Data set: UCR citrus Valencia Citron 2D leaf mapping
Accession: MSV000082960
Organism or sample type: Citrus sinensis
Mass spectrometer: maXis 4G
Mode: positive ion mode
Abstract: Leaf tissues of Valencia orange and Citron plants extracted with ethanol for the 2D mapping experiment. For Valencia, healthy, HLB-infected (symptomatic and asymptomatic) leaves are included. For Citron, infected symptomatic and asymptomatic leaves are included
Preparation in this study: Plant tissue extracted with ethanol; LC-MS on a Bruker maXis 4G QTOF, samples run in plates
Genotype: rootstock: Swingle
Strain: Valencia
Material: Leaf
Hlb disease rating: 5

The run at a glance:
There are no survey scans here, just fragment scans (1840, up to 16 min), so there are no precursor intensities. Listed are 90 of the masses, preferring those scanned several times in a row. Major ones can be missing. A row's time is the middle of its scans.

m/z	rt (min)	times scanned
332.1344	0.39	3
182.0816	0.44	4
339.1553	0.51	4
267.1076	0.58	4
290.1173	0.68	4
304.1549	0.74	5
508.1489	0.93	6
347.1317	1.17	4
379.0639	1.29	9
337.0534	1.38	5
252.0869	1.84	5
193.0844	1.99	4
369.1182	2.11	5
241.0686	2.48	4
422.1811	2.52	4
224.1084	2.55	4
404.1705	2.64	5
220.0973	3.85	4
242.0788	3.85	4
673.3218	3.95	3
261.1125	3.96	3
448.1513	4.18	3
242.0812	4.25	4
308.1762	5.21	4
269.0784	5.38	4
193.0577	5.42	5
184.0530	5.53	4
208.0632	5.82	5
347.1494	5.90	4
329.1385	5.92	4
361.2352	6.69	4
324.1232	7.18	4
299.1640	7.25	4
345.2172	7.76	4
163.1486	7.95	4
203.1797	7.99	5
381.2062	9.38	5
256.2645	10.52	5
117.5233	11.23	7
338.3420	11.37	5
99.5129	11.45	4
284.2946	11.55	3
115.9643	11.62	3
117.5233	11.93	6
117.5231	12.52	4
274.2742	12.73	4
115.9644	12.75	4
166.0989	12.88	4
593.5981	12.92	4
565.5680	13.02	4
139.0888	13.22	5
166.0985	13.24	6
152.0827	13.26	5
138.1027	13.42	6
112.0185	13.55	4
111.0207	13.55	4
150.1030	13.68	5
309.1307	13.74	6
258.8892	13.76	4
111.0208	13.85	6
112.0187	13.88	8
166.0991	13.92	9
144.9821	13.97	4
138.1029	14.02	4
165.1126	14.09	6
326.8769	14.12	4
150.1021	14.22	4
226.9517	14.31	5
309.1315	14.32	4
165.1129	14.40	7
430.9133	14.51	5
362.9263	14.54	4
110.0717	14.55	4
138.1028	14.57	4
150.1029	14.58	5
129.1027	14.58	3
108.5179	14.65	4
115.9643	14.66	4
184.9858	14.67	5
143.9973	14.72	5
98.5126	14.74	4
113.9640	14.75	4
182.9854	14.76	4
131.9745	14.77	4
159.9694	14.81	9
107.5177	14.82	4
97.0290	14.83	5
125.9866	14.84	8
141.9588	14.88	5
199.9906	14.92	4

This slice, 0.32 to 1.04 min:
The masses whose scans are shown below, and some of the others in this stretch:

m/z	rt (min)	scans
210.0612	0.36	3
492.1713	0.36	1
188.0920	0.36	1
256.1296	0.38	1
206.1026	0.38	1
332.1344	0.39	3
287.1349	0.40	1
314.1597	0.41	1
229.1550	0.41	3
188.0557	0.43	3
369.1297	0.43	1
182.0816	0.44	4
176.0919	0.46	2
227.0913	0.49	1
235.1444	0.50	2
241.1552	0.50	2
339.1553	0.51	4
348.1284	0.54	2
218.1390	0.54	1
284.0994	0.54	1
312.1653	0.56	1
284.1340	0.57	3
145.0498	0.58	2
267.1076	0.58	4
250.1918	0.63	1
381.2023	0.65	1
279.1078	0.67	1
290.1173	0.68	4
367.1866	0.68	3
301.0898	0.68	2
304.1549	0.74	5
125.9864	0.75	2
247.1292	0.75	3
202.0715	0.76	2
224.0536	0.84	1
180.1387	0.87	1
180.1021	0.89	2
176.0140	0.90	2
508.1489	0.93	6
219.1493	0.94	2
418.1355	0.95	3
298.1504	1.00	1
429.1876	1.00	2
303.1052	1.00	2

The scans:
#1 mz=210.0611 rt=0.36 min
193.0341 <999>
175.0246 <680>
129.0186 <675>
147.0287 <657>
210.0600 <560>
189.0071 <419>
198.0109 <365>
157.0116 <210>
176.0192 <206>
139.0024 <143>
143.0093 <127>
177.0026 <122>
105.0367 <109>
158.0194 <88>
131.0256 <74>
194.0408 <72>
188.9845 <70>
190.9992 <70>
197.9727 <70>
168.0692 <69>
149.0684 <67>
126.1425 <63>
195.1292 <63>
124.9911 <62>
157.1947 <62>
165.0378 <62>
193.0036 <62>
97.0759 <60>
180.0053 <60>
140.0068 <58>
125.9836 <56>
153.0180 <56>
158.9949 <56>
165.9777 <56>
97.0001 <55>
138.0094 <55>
The ion is C6H12NO7+. Confidence 1.00.
Fragment ions: 129.0186 C5H5O4+; 147.0287 C5H7O5+; 175.0246 C6H7O6+; 176.0192 C5H6NO6+; 193.0341 C6H9O7+; 210.0600 precursor

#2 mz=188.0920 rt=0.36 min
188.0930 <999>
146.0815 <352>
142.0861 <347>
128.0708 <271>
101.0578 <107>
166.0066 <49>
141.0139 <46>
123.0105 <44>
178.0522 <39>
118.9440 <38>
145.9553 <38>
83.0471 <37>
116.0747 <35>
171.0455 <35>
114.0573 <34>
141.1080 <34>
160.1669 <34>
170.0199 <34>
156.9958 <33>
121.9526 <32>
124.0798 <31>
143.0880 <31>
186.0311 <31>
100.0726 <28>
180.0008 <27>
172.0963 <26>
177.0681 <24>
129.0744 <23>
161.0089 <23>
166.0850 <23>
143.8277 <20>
Likely formula C8H13NO4 ([M+H]+, ion C8H14NO4+). Confidence 0.94.
Fragment ions: 128.0708 C6H10NO2+; 142.0861 C7H12NO2+; 146.0815 C6H12NO3+; 188.0930 precursor

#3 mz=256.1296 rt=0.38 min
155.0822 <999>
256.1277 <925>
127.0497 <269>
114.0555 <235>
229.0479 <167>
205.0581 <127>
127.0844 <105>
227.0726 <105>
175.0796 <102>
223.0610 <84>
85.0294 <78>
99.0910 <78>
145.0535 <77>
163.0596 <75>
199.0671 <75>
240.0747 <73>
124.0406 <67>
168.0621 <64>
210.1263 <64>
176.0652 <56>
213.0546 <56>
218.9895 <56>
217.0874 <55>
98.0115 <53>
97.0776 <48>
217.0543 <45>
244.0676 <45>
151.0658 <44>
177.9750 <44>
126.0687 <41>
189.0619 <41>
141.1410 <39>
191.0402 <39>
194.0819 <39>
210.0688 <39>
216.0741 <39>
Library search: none. Candidate ion formulas, none certain: C11H18N3O4+ 0.09. Fragments with one fitting formula: 155.0822 C7H11N2O2+, 114.0555 C5H8NO2+.

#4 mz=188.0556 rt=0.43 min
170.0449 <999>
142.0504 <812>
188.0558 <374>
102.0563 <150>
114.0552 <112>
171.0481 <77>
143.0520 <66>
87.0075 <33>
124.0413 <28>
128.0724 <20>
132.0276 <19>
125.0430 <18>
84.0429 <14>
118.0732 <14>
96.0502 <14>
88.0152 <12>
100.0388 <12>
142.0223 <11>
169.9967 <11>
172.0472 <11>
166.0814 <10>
The ion is C7H10NO5+. Confidence 1.00. Likely class: Carboxylic acids and derivatives.
Candidates for C7H9NO5 [M+H]+, with the chance of each: Macpca, O=C(O)CC(=O)NC1(C(=O)O)CC1 (0.25); other (0.75)
Fragment ions: 114.0552 C5H8NO2+; 142.0504 C6H8NO3+; 170.0449 C7H8NO4+; 188.0558 precursor

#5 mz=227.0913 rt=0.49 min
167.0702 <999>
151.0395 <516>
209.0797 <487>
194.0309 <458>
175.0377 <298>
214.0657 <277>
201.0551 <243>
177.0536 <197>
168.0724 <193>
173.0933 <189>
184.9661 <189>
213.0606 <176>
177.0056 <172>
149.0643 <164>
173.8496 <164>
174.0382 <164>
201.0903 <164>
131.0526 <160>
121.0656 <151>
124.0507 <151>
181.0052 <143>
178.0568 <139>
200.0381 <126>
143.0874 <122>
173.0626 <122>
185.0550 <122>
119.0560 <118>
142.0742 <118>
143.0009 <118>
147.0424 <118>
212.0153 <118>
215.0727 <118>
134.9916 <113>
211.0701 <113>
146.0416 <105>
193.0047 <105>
The ion is C11H15O5+. Some main peaks are unassigned, so the spectrum may be mixed.

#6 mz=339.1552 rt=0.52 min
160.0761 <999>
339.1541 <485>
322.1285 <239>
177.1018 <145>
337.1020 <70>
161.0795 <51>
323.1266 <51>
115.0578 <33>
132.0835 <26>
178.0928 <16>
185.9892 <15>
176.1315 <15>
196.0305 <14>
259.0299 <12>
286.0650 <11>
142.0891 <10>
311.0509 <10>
Likely formula C16H22N2O6 ([M+H]+, ion C16H23N2O6+). Confidence 0.99.
Candidates for C16H22N2O6 [M+H]+, with the chance of each: NCCc1c[nH]c2ccc(OC3OC(CO)C(O)C(O)C3O)cc12 (in silico) (0.09); NCCc1cn(C2CC(O)C(O)C(O)(CO)O2)c2ccc(O)cc12 (0.03); NCCc1c[nH]c2cc(OC3OC(CO)C(O)C(O)C3O)ccc12 (in silico) (0.03); other (0.85)
Fragment ions: 160.0761 C10H10NO+; 177.1018 C10H13N2O+; 322.1285 C16H20NO6+; 339.1541 precursor

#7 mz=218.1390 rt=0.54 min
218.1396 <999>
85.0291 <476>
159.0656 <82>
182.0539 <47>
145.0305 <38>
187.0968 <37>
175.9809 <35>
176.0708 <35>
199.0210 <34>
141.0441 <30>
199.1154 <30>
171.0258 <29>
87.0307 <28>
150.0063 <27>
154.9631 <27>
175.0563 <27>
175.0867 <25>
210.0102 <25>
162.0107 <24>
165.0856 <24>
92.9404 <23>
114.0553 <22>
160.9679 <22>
The ion is C10H20NO4+. Confidence 0.98.
Fragment ions: 85.0291 C4H5O2+; 114.0553 C5H8NO2+; 159.0656 C7H11O4+; 187.0968 C9H15O4+; 218.1396 precursor

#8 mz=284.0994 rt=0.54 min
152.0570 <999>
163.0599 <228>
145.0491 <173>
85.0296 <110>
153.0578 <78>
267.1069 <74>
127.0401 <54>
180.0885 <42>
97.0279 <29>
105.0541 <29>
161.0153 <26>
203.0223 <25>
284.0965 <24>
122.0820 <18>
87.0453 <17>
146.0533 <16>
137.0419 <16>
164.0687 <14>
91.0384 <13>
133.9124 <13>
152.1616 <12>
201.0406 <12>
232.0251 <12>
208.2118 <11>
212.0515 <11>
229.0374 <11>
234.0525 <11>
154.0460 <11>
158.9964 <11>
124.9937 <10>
Tentatively Guanosine, Nc1nc2c(ncn2C2OC(CO)C(O)C2O)c(=O)[nH]1 or a related isomer (C10H13N5O5, [M+H]+). Confidence 0.61. Likely class: Purine nucleosides.
Candidates for C10H13N5O5 [M+H]+, with the chance of each: Crotonoside, Nc1nc(O)nc2c1ncn2C1OC(CO)C(O)C1O (0.05); Guanosine, Nc1nc2c(ncn2C2OC(CO)C(O)C2O)c(=O)[nH]1 (0.05); other (0.90)
Fragment ions: 127.0401 C6H7O3+; 145.0491 C6H9O4+; 152.0570 C5H6N5O+; 163.0599 C6H11O5+; 180.0885 C7H10N5O+; 284.0965 precursor

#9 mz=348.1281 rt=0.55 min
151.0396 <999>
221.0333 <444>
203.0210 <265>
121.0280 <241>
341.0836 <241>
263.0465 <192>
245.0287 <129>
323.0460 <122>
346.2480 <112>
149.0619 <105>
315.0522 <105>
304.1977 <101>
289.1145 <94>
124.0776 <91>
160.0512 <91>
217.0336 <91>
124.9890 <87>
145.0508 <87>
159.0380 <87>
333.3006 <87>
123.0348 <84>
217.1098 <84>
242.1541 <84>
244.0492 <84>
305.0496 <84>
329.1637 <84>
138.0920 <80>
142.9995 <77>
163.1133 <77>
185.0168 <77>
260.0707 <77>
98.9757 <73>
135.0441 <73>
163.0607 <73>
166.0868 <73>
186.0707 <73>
Ion formula probably C14H22NO9+. A better scan would help confirm this. Some main peaks are unassigned, so the spectrum may be mixed.

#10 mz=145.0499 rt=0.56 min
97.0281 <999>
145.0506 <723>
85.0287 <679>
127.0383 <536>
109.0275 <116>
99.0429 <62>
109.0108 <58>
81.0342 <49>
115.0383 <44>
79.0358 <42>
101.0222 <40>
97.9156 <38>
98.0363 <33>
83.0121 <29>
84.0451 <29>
The ion is C6H9O4+. A better scan would help confirm this. Confidence 0.98.
Fragment ions: 81.0342 C5H5O+; 85.0287 C4H5O2+; 97.0281 C5H5O2+; 115.0383 C5H7O3+; 127.0383 C6H7O3+; 145.0506 precursor

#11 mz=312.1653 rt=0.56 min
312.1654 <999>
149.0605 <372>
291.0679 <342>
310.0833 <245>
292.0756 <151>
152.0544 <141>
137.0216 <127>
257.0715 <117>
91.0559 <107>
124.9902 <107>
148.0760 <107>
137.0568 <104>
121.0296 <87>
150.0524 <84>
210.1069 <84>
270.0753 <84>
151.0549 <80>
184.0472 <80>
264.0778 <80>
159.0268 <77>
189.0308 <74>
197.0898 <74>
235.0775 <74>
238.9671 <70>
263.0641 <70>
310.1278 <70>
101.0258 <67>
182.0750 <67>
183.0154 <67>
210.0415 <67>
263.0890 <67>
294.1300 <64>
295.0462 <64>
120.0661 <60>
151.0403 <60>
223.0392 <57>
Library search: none. Formula: undetermined. Fragments with one fitting formula: 120.0661 C4H10NO3+.

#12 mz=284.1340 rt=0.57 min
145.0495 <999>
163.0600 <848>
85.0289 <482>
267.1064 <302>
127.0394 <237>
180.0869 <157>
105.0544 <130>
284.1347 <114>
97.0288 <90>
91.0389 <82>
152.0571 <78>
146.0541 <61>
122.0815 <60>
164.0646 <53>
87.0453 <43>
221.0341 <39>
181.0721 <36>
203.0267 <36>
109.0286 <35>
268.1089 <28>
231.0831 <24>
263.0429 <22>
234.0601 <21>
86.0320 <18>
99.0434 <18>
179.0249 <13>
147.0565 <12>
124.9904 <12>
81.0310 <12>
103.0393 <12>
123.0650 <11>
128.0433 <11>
Likely formula C10H18O8 ([M+NH4]+, ion C10H22NO8+). Confidence 0.99.
Fragment ions: 85.0289 C4H5O2+; 91.0389 C3H7O3+; 97.0288 C5H5O2+; 105.0544 C4H9O3+; 127.0394 C6H7O3+; 145.0495 C6H9O4+; 163.0600 C6H11O5+; 180.0869 C6H14NO5+; 284.1347 precursor

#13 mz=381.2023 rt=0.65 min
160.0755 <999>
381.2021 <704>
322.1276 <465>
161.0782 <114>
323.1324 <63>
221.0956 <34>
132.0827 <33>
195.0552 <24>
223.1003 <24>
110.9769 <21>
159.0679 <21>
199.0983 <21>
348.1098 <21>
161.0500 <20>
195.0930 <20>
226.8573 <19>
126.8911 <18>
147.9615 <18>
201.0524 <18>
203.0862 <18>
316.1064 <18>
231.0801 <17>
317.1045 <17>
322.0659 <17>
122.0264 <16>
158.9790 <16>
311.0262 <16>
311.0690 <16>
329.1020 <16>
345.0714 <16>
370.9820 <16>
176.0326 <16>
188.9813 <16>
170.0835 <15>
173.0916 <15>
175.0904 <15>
Likely formula C19H28N2O6 ([M+H]+, ion C19H29N2O6+). Confidence 0.72.
Candidates, with the chance of each: C[N+](C)(C)CCc1c[nH]c2ccc(OC3OC(CO)C(O)C(O)C3O)cc12 as [M]+ (0.16); CCN(C)CCc1c[nH]c2ccc(OC3OC(CO)C(O)C(O)C3O)cc12 as [M+H]+ (0.14); CC(C)NCCc1c[nH]c2ccc(OC3OC(CO)C(O)C(O)C3O)cc12 as [M+H]+ (in silico) (0.05); CCN(C)CCc1c[nH]c2cc(OC3OC(CO)C(O)C(O)C3O)ccc12 as [M+H]+ (0.04); other (0.61)
Fragment ions: 160.0755 C10H10NO+; 381.2021 precursor

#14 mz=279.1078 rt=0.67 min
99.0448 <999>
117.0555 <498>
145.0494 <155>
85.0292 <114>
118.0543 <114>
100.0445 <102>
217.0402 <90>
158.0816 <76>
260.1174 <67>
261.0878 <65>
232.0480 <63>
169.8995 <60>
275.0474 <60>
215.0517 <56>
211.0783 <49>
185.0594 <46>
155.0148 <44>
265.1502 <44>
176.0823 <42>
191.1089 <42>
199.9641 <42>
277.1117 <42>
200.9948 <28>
Likely formula C11H18O8 ([M+H]+, ion C11H19O8+). Confidence 0.83.
Fragment ions: 85.0292 C4H5O2+; 99.0448 C5H7O2+; 117.0555 C5H9O3+; 145.0494 C6H9O4+

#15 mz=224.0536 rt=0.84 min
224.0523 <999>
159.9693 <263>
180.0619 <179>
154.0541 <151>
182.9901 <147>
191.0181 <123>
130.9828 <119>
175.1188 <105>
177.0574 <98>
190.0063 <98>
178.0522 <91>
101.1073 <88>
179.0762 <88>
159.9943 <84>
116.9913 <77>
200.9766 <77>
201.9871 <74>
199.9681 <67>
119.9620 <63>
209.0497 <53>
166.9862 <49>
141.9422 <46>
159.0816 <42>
Ion formula probably C8H11NNaO5+. Another ion of the same compound would help confirm this.

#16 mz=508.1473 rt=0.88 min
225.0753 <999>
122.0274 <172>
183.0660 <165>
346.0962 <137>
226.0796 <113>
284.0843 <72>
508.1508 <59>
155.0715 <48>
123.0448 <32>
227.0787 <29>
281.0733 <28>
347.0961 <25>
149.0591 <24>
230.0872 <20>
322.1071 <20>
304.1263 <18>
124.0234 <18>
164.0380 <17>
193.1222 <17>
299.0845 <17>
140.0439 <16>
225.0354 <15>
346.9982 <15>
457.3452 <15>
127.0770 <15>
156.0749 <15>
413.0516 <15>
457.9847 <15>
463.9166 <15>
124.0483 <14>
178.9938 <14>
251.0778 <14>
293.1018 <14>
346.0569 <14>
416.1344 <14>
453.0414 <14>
Likely formula C20H29NO12S ([M+H]+, ion C20H30NO12S+). Confidence 0.95.
Candidates for C20H29NO12S [M+H]+, with the chance of each: COc1cc(C(CC(=O)O)SCC(N)C(=O)OC2OC(CO)C(O)C(O)C2O)cc(OC)c1O (in silico) (0.11); COc1cc(C(CC(=O)OC2OC(CO)C(O)C(O)C2O)SCC(N)C(=O)O)cc(OC)c1O (in silico) (0.03); other (0.86)
Fragment ions: 122.0274 C3H8NO2S+; 155.0715 C8H11O3+; 183.0660 C9H11O4+; 225.0753 C11H13O5+; 346.0962 C14H20NO7S+; 508.1508 precursor

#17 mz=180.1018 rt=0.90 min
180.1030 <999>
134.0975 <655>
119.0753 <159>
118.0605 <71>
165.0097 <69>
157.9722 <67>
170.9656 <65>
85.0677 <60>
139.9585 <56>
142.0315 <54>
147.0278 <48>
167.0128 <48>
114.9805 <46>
Likely formula C10H13NO2 ([M+H]+, ion C10H14NO2+). Confidence 0.86.
Fragment ions: 134.0975 C9H12N+; 180.1030 precursor

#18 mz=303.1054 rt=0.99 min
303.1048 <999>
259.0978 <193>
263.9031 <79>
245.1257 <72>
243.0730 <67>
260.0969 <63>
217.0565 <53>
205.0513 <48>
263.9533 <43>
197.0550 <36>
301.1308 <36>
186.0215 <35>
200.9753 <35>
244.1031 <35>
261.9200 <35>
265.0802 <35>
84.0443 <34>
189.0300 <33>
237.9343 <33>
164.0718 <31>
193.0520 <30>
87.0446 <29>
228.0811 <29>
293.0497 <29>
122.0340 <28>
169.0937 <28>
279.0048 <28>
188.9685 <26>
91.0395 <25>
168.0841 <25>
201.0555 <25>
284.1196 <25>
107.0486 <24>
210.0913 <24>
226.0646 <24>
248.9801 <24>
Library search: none. Formula: undetermined. Fragments with one fitting formula: 91.0395 C3H7O3+, 87.0446 C4H7O2+, 84.0443 C4H6NO+. Often a marker: 84.0443 (glutamate or glutamine fragment); isomers are possible.

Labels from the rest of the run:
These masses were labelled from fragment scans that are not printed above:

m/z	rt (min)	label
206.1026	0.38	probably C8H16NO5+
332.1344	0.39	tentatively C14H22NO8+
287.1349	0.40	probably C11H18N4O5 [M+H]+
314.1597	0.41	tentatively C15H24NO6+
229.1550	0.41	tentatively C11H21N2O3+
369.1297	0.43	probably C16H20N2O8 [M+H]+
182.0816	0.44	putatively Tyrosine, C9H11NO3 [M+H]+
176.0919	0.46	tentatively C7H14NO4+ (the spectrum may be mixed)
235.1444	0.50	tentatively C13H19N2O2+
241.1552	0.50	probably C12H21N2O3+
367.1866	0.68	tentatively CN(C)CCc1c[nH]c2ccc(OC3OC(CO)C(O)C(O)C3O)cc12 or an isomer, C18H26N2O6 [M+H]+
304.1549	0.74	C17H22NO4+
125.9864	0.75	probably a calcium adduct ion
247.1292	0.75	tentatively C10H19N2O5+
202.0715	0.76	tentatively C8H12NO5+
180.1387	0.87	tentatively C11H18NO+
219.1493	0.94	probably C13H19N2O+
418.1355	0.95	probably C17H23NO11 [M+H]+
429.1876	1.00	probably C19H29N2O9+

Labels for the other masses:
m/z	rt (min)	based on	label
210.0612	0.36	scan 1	C6H12NO7+
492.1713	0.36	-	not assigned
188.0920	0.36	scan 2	probably C8H13NO4 [M+H]+
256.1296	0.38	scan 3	not assigned
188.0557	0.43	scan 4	C7H10NO5+
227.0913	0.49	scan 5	probably C11H15O5+ (the spectrum may be mixed)
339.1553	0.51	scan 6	probably C16H22N2O6 [M+H]+
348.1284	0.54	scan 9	tentatively C14H22NO9+ (the spectrum may be mixed)
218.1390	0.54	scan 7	C10H20NO4+
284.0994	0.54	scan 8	tentatively Guanosine or an isomer, C10H13N5O5 [M+H]+
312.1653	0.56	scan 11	not assigned
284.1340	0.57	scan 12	probably C10H18O8 [M+NH4]+
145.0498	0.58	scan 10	probably C6H9O4+
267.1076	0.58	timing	probably [M+H]+ of the molecule that gives 284.1340 (C10H18O8)
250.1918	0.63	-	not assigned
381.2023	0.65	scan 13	probably C19H28N2O6 [M+H]+
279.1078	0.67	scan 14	probably C11H18O8 [M+H]+
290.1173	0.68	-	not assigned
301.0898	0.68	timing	probably [M+Na]+ of the molecule that gives 279.1078 (C11H18O8)
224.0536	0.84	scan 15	tentatively C8H11NNaO5+
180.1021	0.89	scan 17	probably C10H13NO2 [M+H]+
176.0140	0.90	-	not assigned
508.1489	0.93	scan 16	probably C20H29NO12S [M+H]+
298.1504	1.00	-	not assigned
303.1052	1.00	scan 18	not assigned

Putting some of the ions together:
- At 0.57 min, 2 masses probably come from one molecule, C10H18O8: 284.1340 [M+NH4]+ and 267.1076 [M+H]+.
- At 0.67 min, 2 masses probably come from one molecule, C11H18O8: 279.1078 [M+H]+ and 301.0898 [M+Na]+.